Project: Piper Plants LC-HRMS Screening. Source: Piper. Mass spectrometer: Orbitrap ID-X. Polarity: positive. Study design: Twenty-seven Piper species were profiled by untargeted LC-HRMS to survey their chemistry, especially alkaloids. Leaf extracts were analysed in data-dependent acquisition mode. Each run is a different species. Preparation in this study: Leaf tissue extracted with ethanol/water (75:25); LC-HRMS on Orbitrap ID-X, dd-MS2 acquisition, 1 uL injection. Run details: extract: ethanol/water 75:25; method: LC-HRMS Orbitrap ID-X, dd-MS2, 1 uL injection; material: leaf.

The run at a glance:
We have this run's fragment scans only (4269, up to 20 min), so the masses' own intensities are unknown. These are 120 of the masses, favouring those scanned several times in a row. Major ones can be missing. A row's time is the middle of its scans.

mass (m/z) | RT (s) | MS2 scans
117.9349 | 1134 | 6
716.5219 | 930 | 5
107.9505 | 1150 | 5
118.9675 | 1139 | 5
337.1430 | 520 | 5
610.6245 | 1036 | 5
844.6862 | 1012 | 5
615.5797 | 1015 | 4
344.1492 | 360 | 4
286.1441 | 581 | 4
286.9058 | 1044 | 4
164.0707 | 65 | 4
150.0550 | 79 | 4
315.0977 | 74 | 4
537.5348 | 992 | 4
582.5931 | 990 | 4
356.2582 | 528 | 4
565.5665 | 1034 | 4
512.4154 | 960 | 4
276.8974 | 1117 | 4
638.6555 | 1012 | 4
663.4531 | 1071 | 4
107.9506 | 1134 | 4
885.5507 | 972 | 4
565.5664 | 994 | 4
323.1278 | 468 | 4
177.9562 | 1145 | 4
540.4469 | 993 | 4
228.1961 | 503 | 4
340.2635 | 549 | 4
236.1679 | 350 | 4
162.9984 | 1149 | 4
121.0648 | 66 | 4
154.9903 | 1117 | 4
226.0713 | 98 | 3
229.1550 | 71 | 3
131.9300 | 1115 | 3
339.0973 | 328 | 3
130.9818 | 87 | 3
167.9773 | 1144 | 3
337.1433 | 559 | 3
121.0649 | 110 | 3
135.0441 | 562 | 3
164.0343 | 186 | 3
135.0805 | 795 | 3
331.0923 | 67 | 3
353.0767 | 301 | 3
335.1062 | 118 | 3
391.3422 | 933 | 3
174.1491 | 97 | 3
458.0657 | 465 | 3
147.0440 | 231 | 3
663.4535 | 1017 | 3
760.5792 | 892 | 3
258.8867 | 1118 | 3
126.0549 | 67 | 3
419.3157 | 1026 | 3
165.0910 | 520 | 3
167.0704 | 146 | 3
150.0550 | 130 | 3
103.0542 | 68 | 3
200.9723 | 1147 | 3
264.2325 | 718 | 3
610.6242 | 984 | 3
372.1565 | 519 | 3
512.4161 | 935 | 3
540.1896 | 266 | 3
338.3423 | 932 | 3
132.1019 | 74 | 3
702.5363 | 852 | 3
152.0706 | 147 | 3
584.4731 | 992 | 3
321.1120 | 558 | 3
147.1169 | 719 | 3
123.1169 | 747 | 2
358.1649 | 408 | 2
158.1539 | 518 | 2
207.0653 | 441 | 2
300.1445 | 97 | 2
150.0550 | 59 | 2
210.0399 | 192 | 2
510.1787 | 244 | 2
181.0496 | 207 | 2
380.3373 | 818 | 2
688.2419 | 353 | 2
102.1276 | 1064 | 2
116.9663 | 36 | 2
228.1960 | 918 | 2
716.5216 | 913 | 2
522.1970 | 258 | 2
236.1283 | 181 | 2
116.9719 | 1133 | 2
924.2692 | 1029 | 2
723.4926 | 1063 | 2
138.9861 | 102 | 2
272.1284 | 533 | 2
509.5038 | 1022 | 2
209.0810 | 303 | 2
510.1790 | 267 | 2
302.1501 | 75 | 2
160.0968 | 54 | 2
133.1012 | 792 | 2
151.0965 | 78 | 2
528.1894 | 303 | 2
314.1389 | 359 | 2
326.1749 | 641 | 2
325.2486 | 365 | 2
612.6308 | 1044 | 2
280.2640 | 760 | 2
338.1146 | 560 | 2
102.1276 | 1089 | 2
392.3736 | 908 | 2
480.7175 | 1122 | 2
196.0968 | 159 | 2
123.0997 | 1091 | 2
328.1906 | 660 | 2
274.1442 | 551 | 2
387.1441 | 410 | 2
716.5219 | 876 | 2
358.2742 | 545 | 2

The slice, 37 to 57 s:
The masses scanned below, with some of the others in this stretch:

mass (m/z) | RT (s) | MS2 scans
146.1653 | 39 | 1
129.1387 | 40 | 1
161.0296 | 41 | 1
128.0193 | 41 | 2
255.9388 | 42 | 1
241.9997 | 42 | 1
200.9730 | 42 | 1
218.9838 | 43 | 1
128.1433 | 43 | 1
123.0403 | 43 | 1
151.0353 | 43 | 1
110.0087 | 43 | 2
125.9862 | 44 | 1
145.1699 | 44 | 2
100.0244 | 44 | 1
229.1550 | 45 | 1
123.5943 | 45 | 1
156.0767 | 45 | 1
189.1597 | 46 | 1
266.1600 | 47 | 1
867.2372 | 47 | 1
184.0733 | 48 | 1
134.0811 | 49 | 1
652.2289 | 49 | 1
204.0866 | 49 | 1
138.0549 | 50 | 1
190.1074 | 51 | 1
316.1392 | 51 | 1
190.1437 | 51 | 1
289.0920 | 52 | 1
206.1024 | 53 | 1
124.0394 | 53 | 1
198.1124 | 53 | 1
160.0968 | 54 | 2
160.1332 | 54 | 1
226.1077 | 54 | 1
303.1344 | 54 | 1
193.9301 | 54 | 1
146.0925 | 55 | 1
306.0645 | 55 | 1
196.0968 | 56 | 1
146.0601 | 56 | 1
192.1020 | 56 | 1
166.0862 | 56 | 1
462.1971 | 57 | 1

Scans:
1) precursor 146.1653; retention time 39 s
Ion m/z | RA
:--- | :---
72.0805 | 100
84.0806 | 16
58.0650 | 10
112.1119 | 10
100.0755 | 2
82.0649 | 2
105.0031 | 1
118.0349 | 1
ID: Best structure, with high confidence: spermidine, NCCCCNCCCN (C7H19N3, [M+H]+). Class: Organonitrogen compounds.
Peak formulas, by exact mass: 58.0650: C3H8N+ loss of C4H12N2; 72.0805: C4H10N+ loss of C3H10N2
Candidates for C7H19N3 [M+H]+, with the chance of each: spermidine, NCCCCNCCCN: 0.93; not listed: 0.07

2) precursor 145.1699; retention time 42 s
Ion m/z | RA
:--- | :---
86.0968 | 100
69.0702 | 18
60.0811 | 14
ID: Composition C8H21N2+; not identified further. Class: Organonitrogen compounds.
Peak formulas, by exact mass: 60.0811: C3H10N+ loss of C5H11N; 69.0702: C5H9+; 86.0968: C5H12N+ loss of C3H9N
Candidates for C8H21N2 [M]+, with the chance of each: C[N+](C)(C)CCCCCN: 0.39; not listed: 0.61

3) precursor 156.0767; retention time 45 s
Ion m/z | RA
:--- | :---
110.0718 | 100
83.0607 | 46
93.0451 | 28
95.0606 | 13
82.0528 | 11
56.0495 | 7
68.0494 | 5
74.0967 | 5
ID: Level 2: histidine | C6H9N3O2 | [M+H]+ | NC(Cc1cnc[nH]1)C(=O)O Regioisomers cannot be ruled out by MS2. Belongs to Organic acids and derivatives > Carboxylic acids and derivatives.
Peak formulas, by exact mass: 56.0495: C3H6N+; 68.0494: C4H6N+ loss of C2H4N2O2; 83.0607: C4H7N2+ loss of C2H3NO2; 93.0451: C5H5N2+ loss of CH5NO2; 95.0606: C5H7N2+ loss of CH3NO2; 110.0718: C5H8N3+ histidine immonium

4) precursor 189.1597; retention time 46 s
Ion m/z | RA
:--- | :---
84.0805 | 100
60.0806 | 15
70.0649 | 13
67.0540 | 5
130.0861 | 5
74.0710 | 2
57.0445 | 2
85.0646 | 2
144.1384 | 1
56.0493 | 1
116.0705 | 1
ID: C9H20N2O2, seen as [M+H]+. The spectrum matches Nepsilon,nepsilon,nepsilon-trimethyllysine, C[N+](C)(C)CCCCC(N)C(=O)[O-] (MSI level 2). Stereochemistry is not determined. Compound class: Carboxylic acids and derivatives.
Peak formulas, by exact mass: 56.0493: C3H6N+; 60.0806: C3H10N+ protonated trimethylamine; 67.0540: C5H7+; 84.0805: C5H10N+; 85.0646: C5H9O+; 130.0861: C6H12NO2+ loss of C3H9N; 144.1384: C8H18NO+ loss of CH3NO

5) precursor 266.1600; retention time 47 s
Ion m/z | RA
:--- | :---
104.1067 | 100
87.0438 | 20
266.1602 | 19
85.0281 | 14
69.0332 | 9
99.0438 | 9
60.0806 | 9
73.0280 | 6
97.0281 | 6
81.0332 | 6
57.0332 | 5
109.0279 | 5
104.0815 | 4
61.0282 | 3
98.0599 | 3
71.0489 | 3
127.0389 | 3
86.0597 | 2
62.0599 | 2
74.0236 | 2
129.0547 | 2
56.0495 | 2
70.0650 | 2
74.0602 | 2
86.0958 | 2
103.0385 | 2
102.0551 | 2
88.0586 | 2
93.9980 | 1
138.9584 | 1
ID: Likely formula C11H24NO6 ([M]+, ion C11H24NO6+). Class: Organooxygen compounds.
Peak formulas, by exact mass: 57.0332: C3H5O+; 60.0806: C3H10N+; 69.0332: C4H5O+; 73.0280: C3H5O2+; 81.0332: C5H5O+; 85.0281: C4H5O2+; 87.0438: C4H7O2+; 97.0281: C5H5O2+; 99.0438: C5H7O2+; 104.1067: C5H14NO+; 109.0279: C6H5O2+; 266.1602: C11H24NO6+ (precursor)
Candidates for C11H24NO6 [M]+, with the chance of each: C[N+](C)(C)CCOC1OC(CO)C(O)C(O)C1O: 0.52; C[N+](C)(C)CCOCC1OC(O)C(O)C(O)C1O: 0.07; not listed: 0.41

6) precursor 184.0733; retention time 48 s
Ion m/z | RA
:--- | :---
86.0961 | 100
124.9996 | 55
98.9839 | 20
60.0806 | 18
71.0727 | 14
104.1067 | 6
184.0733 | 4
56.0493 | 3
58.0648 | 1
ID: Phosphocholine, C5H15NO4P, [M]+, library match (level 2). SMILES O=P(O)(O)OCC[N+](C)(C)C. Class: Organonitrogen compounds.
Peak formulas, by exact mass: 56.0493: C3H6N+; 58.0648: C3H8N+ dimethyliminium; 60.0806: C3H10N+ protonated trimethylamine; 86.0961: C5H12N+ loss of H3PO4; 98.9839: H4O4P+ loss of C5H11N; 104.1067: C5H14NO+ choline; 124.9996: C2H6O4P+ loss of C3H9N; 184.0733: C5H15NO4P+ (precursor)

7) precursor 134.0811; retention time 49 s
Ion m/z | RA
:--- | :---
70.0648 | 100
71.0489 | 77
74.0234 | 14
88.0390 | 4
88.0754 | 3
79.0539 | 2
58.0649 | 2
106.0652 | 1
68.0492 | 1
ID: Likely NC(CCCO)C(=O)O (C5H11NO3, [M+H]+). Class: Carboxylic acids and derivatives.
Peak formulas, by exact mass: 70.0648: C4H8N+ loss of CH2O2 + H2O; 71.0489: C4H7O+ loss of CH5NO2; 74.0234: C2H4NO2+ loss of C3H8O
Candidates for C5H11NO3 [M+H]+, with the chance of each: NC(CCCO)C(=O)O: 0.72; not listed: 0.28

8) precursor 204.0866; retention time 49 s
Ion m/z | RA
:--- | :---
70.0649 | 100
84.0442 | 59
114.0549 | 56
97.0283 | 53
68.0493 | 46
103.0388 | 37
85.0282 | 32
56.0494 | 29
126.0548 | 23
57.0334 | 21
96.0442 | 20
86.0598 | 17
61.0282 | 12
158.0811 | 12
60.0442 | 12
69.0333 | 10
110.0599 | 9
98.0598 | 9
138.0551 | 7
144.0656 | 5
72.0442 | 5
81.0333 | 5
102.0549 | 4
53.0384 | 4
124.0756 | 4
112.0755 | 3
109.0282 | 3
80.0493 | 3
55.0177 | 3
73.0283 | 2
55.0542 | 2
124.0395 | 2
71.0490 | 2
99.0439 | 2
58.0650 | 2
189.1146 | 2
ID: Composition C8H14NO5+; not identified further.
Peak formulas, by exact mass: 53.0384: C4H5+; 56.0494: C3H6N+; 57.0334: C3H5O+; 60.0442: C2H6NO+; 61.0282: C2H5O2+; 68.0493: C4H6N+; 69.0333: C4H5O+; 70.0649: C4H8N+; 72.0442: C3H6NO+; 81.0333: C5H5O+; 84.0442: C4H6NO+; 85.0282: C4H5O2+; 86.0598: C4H8NO+; 96.0442: C5H6NO+; 97.0283: C5H5O2+; 98.0598: C5H8NO+; 102.0549: C4H8NO2+; 103.0388: C4H7O3+; 110.0599: C6H8NO+ loss of C2H6O4; 114.0549: C5H8NO2+ loss of C3H6O3; 126.0548: C6H8NO2+ loss of C2H6O3; 138.0551: C7H8NO2+; 144.0656: C6H10NO3+ loss of C2H4O2; 158.0811: C7H12NO3+ loss of CH2O2

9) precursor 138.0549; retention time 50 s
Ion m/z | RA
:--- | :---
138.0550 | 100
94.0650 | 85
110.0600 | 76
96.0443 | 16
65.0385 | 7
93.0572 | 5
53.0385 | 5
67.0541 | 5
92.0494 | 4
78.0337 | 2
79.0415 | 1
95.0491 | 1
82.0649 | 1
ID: Composition C7H8NO2+; not identified further. Class: Pyridines and derivatives.
Peak formulas, by exact mass: 53.0385: C4H5+ loss of C3H3NO2; 65.0385: C5H5+ loss of C2H3NO2; 67.0541: C5H7+ loss of C2HNO2; 92.0494: C6H6N+ loss of CH2O2; 94.0650: C6H8N+ loss of CO2; 96.0443: C5H6NO+ loss of C2H2O; 110.0600: C6H8NO+ loss of CO; 138.0550: C7H8NO2+ (precursor)

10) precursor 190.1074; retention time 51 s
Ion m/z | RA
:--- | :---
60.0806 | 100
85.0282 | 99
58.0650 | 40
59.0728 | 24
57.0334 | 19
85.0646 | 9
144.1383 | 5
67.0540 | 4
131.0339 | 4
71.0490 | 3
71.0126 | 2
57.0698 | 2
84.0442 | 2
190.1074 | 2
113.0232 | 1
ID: Composition C8H16NO4+; not identified further.
Peak formulas, by exact mass: 57.0334: C3H5O+; 58.0650: C3H8N+; 60.0806: C3H10N+; 85.0282: C4H5O2+; 85.0646: C5H9O+; 190.1074: C8H16NO4+ (precursor)

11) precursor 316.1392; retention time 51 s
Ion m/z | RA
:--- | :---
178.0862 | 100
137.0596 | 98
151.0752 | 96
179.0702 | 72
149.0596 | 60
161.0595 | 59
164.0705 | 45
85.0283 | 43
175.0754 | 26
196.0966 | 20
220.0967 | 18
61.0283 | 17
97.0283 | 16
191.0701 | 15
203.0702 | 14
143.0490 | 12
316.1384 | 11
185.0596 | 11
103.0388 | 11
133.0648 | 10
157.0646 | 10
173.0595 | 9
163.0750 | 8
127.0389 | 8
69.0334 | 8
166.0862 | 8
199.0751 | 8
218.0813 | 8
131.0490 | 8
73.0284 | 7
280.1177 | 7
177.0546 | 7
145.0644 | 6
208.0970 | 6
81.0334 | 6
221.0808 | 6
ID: Composition C14H22NO7+; not identified further.
Peak formulas, by exact mass: 61.0283: C2H5O2+; 69.0334: C4H5O+; 73.0284: C3H5O2+; 81.0334: C5H5O+; 85.0283: C4H5O2+; 97.0283: C5H5O2+; 103.0388: C4H7O3+; 127.0389: C6H7O3+; 131.0490: C9H7O+; 133.0648: C9H9O+; 137.0596: C8H9O2+; 143.0490: C10H7O+; 145.0644: C10H9O+; 149.0596: C9H9O2+; 151.0752: C9H11O2+; 157.0646: C11H9O+; 161.0595: C10H9O2+; 163.0750: C10H11O2+; 164.0705: C9H10NO2+; 166.0862: C9H12NO2+; 173.0595: C11H9O2+; 175.0754: C11H11O2+; 178.0862: C10H12NO2+; 179.0702: C10H11O3+; 185.0596: C12H9O2+; 191.0701: C11H11O3+; 196.0966: C10H14NO3+; 199.0751: C13H11O2+; 203.0702: C12H11O3+; 208.0970: C11H14NO3+; 218.0813: C12H12NO3+; 220.0967: C12H14NO3+; 221.0808: C12H13O4+; 280.1177: C14H18NO5+ loss of 2 H2O; 316.1384: C14H22NO7+ (precursor)

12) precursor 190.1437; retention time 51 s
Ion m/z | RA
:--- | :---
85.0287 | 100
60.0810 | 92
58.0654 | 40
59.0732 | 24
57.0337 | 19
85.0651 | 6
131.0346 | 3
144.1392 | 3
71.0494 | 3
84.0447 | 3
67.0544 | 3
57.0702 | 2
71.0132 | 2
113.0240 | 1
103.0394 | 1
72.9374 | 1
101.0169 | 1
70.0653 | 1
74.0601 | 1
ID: Likely formula C9H19NO3 ([M+H]+, ion C9H20NO3+).
Peak formulas, by exact mass: 57.0337: C3H5O+; 58.0654: C3H8N+; 60.0810: C3H10N+; 85.0287: C4H5O2+; 85.0651: C5H9O+

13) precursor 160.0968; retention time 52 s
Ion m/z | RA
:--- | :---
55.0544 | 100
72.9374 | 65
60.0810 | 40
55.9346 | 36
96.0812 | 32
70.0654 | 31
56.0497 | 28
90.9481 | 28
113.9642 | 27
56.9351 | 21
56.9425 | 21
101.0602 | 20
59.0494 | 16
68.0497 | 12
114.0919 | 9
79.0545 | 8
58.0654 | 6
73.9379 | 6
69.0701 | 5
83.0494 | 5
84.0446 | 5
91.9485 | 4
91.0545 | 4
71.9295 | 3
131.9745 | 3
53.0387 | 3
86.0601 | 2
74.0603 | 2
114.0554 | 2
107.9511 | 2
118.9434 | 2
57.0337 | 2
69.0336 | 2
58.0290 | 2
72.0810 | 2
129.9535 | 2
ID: Likely formula C7H13NO3 ([M+H]+, ion C7H14NO3+).
Peak formulas, by exact mass: 55.0544: C4H7+; 56.0497: C3H6N+; 58.0654: C3H8N+; 59.0494: C3H7O+; 60.0810: C3H10N+; 68.0497: C4H6N+ loss of C3H8O3; 69.0701: C5H9+ loss of C2H5NO3; 70.0654: C4H8N+ loss of C3H6O3; 79.0545: C6H7+; 83.0494: C5H7O+ loss of C2H7NO2; 84.0446: C4H6NO+ loss of C3H8O2; 96.0812: C6H10N+ loss of CH2O2 + H2O; 101.0602: C5H9O2+ loss of C2H5NO; 114.0919: C6H12NO+ loss of CH2O2

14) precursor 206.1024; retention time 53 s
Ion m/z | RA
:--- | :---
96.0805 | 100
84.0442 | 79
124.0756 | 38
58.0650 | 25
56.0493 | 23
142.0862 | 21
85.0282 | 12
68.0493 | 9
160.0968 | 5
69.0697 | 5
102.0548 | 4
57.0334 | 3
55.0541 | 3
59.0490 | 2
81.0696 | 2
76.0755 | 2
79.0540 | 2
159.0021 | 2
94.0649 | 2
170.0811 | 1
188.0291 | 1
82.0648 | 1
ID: Likely formula C8H15NO5 ([M+H]+, ion C8H16NO5+). Class: Carboxylic acids and derivatives.
Peak formulas, by exact mass: 56.0493: C3H6N+; 58.0650: C3H8N+; 68.0493: C4H6N+; 69.0697: C5H9+; 84.0442: C4H6NO+; 85.0282: C4H5O2+; 96.0805: C6H10N+; 124.0756: C7H10NO+; 142.0862: C7H12NO2+ loss of CH2O2 + H2O; 160.0968: C7H14NO3+ loss of CH2O2
Candidates for C8H15NO5 [M+H]+, with the chance of each: 2-(2-hydroxypropylamino)pentanedioic acid, CC(O)CNC(CCC(=O)O)C(=O)O: 0.19; not listed: 0.81

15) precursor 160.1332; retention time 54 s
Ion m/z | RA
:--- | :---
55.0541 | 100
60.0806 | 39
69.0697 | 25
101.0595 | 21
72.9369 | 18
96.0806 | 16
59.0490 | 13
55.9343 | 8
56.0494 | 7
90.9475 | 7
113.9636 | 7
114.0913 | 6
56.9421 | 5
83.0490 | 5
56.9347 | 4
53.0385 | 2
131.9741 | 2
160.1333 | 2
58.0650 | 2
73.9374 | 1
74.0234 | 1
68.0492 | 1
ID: Composition C8H18NO2+; not identified further.
Peak formulas, by exact mass: 55.0541: C4H7+; 56.0494: C3H6N+; 59.0490: C3H7O+; 60.0806: C3H10N+; 69.0697: C5H9+ loss of C3H9NO2; 83.0490: C5H7O+; 96.0806: C6H10N+; 101.0595: C5H9O2+ loss of C3H9N; 114.0913: C6H12NO+ loss of C2H6O; 160.1333: C8H18NO2+ (precursor)

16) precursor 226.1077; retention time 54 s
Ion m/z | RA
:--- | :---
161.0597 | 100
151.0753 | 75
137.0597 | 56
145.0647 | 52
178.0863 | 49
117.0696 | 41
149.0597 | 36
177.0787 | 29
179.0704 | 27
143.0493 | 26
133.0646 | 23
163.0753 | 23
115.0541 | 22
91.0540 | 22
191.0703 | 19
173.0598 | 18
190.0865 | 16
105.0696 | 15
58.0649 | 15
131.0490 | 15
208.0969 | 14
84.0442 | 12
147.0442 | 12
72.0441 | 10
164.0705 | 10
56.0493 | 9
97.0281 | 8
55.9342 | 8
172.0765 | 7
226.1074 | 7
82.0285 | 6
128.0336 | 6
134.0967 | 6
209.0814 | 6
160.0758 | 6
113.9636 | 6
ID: Likely formula C11H15NO4 ([M+H]+, ion C11H16NO4+).
Peak formulas, by exact mass: 56.0493: C3H6N+; 58.0649: C3H8N+; 72.0441: C3H6NO+; 82.0285: C4H4NO+; 84.0442: C4H6NO+; 91.0540: C7H7+; 97.0281: C5H5O2+; 105.0696: C8H9+; 115.0541: C9H7+; 117.0696: C9H9+; 128.0336: C5H6NO3+ loss of C6H10O; 131.0490: C9H7O+; 133.0646: C9H9O+ loss of C2H7NO3; 134.0967: C9H12N+ loss of C2H4O4; 137.0597: C8H9O2+ loss of C3H7NO2; 143.0493: C10H7O+; 145.0647: C10H9O+; 147.0442: C9H7O2+; 149.0597: C9H9O2+ loss of C2H7NO2; 151.0753: C9H11O2+ loss of C2H5NO2; 160.0758: C10H10NO+; 161.0597: C10H9O2+; 163.0753: C10H11O2+ loss of CH5NO2; 164.0705: C9H10NO2+ loss of C2H6O2; 173.0598: C11H9O2+ loss of 2 H2O + NH3; 177.0787: C10H11NO2+•; 178.0863: C10H12NO2+ loss of CH4O2; 179.0704: C10H11O3+ loss of CH5NO; 190.0865: C11H12NO2+ loss of 2 H2O; 191.0703: C11H11O3+ loss of H2O + NH3; 208.0969: C11H14NO3+ loss of H2O; 209.0814: C11H13O4+ loss of NH3; 226.1074: C11H16NO4+ (precursor)
Candidates for C11H15NO4 [M+H]+, with the chance of each: OCC(O)C1NCCc2cc(O)c(O)cc21: 0.21; NCC1OC(CO)Cc2c1ccc(O)c2O: 0.03; not listed: 0.76

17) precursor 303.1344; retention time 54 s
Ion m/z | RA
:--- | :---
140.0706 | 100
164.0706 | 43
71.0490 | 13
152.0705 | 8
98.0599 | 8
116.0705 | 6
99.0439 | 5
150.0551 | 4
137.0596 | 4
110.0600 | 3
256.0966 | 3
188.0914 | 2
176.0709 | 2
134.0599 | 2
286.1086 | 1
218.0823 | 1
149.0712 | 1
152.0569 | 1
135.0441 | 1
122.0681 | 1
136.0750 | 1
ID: Likely formula C16H18N2O4 ([M+H]+, ion C16H19N2O4+).
Peak formulas, by exact mass: 71.0490: C4H7O+; 98.0599: C5H8NO+; 99.0439: C5H7O2+; 116.0705: C5H10NO2+; 140.0706: C7H10NO2+; 152.0705: C8H10NO2+; 164.0706: C9H10NO2+
Candidates for C16H18N2O4 [M+H]+, with the chance of each: Cc1ncc(CO)c(C2NCCc3cc(O)c(O)cc32)c1O: 0.24; N=C(CCc1noc2c1C(=O)CCC2)C1=C(O)CCCC1=O: 0.05; Cc1cc(O)c(C2NCCc3cc(O)c(O)cc32)c(=O)n1C (in silico): 0.03; not listed: 0.68

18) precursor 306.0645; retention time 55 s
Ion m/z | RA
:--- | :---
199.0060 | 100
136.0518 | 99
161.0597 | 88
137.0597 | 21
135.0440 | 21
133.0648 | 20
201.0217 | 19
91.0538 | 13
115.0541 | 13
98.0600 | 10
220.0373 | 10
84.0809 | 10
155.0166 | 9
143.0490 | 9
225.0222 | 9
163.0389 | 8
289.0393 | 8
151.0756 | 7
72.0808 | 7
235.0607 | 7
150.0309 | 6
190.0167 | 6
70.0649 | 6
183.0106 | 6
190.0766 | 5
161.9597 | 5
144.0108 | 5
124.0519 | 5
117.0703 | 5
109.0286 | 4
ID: Best ion formula, uncertain: C11H16NO7S+.
Peak formulas, by exact mass: 70.0649: C4H8N+; 72.0808: C4H10N+; 84.0809: C5H10N+; 91.0538: C7H7+; 98.0600: C5H8NO+; 109.0286: C6H5O2+; 115.0541: C9H7+; 117.0703: C9H9+; 133.0648: C9H9O+; 135.0440: C8H7O2+; 136.0518: C8H8O2+•; 137.0597: C8H9O2+; 143.0490: C10H7O+; 144.0108: C5H6NO2S+; 151.0756: C9H11O2+; 155.0166: C7H7O2S+; 161.0597: C10H9O2+; 163.0389: C9H7O3+; 183.0106: C8H7O3S+; 190.0167: C6H8NO4S+; 199.0060: C8H7O4S+; 201.0217: C8H9O4S+

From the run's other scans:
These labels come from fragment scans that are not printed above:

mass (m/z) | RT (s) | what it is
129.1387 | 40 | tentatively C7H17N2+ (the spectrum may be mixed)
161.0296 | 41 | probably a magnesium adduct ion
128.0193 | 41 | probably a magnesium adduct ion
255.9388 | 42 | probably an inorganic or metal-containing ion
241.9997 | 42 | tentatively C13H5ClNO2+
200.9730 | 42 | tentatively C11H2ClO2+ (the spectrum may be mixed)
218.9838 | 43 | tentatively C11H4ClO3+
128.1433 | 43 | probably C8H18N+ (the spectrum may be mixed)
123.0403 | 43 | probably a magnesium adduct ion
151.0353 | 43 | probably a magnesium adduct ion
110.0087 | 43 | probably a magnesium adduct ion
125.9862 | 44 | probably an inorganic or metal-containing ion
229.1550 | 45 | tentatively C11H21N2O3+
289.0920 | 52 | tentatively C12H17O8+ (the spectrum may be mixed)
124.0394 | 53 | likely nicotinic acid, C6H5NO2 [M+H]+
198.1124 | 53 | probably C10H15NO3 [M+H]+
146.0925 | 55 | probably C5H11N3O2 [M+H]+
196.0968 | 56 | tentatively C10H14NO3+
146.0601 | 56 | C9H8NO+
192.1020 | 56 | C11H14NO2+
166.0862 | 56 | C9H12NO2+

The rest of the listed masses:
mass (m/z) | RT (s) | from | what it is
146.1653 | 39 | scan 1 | spermidine, C7H19N3 [M+H]+
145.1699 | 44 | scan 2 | C8H21N2+
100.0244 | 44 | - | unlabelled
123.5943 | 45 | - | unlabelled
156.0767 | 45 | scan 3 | putatively histidine, C6H9N3O2 [M+H]+
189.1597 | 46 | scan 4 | putatively Nepsilon,nepsilon,nepsilon-trimethyllysine, C9H20N2O2 [M+H]+
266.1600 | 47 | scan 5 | probably C11H24NO6 [M]+
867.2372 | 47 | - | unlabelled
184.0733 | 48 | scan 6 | putatively Phosphocholine, C5H15NO4P [M]+
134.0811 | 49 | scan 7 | likely NC(CCCO)C(=O)O, C5H11NO3 [M+H]+
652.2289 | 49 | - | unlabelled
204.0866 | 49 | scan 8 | C8H14NO5+
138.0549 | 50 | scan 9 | C7H8NO2+
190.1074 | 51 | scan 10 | C8H16NO4+
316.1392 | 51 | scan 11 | C14H22NO7+
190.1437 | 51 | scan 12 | probably C9H19NO3 [M+H]+
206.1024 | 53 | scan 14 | probably C8H15NO5 [M+H]+
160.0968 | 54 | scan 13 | probably C7H13NO3 [M+H]+
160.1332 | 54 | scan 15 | C8H18NO2+
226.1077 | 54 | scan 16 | probably C11H15NO4 [M+H]+
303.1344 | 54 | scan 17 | probably C16H18N2O4 [M+H]+
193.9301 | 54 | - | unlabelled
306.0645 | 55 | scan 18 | tentatively C11H16NO7S+
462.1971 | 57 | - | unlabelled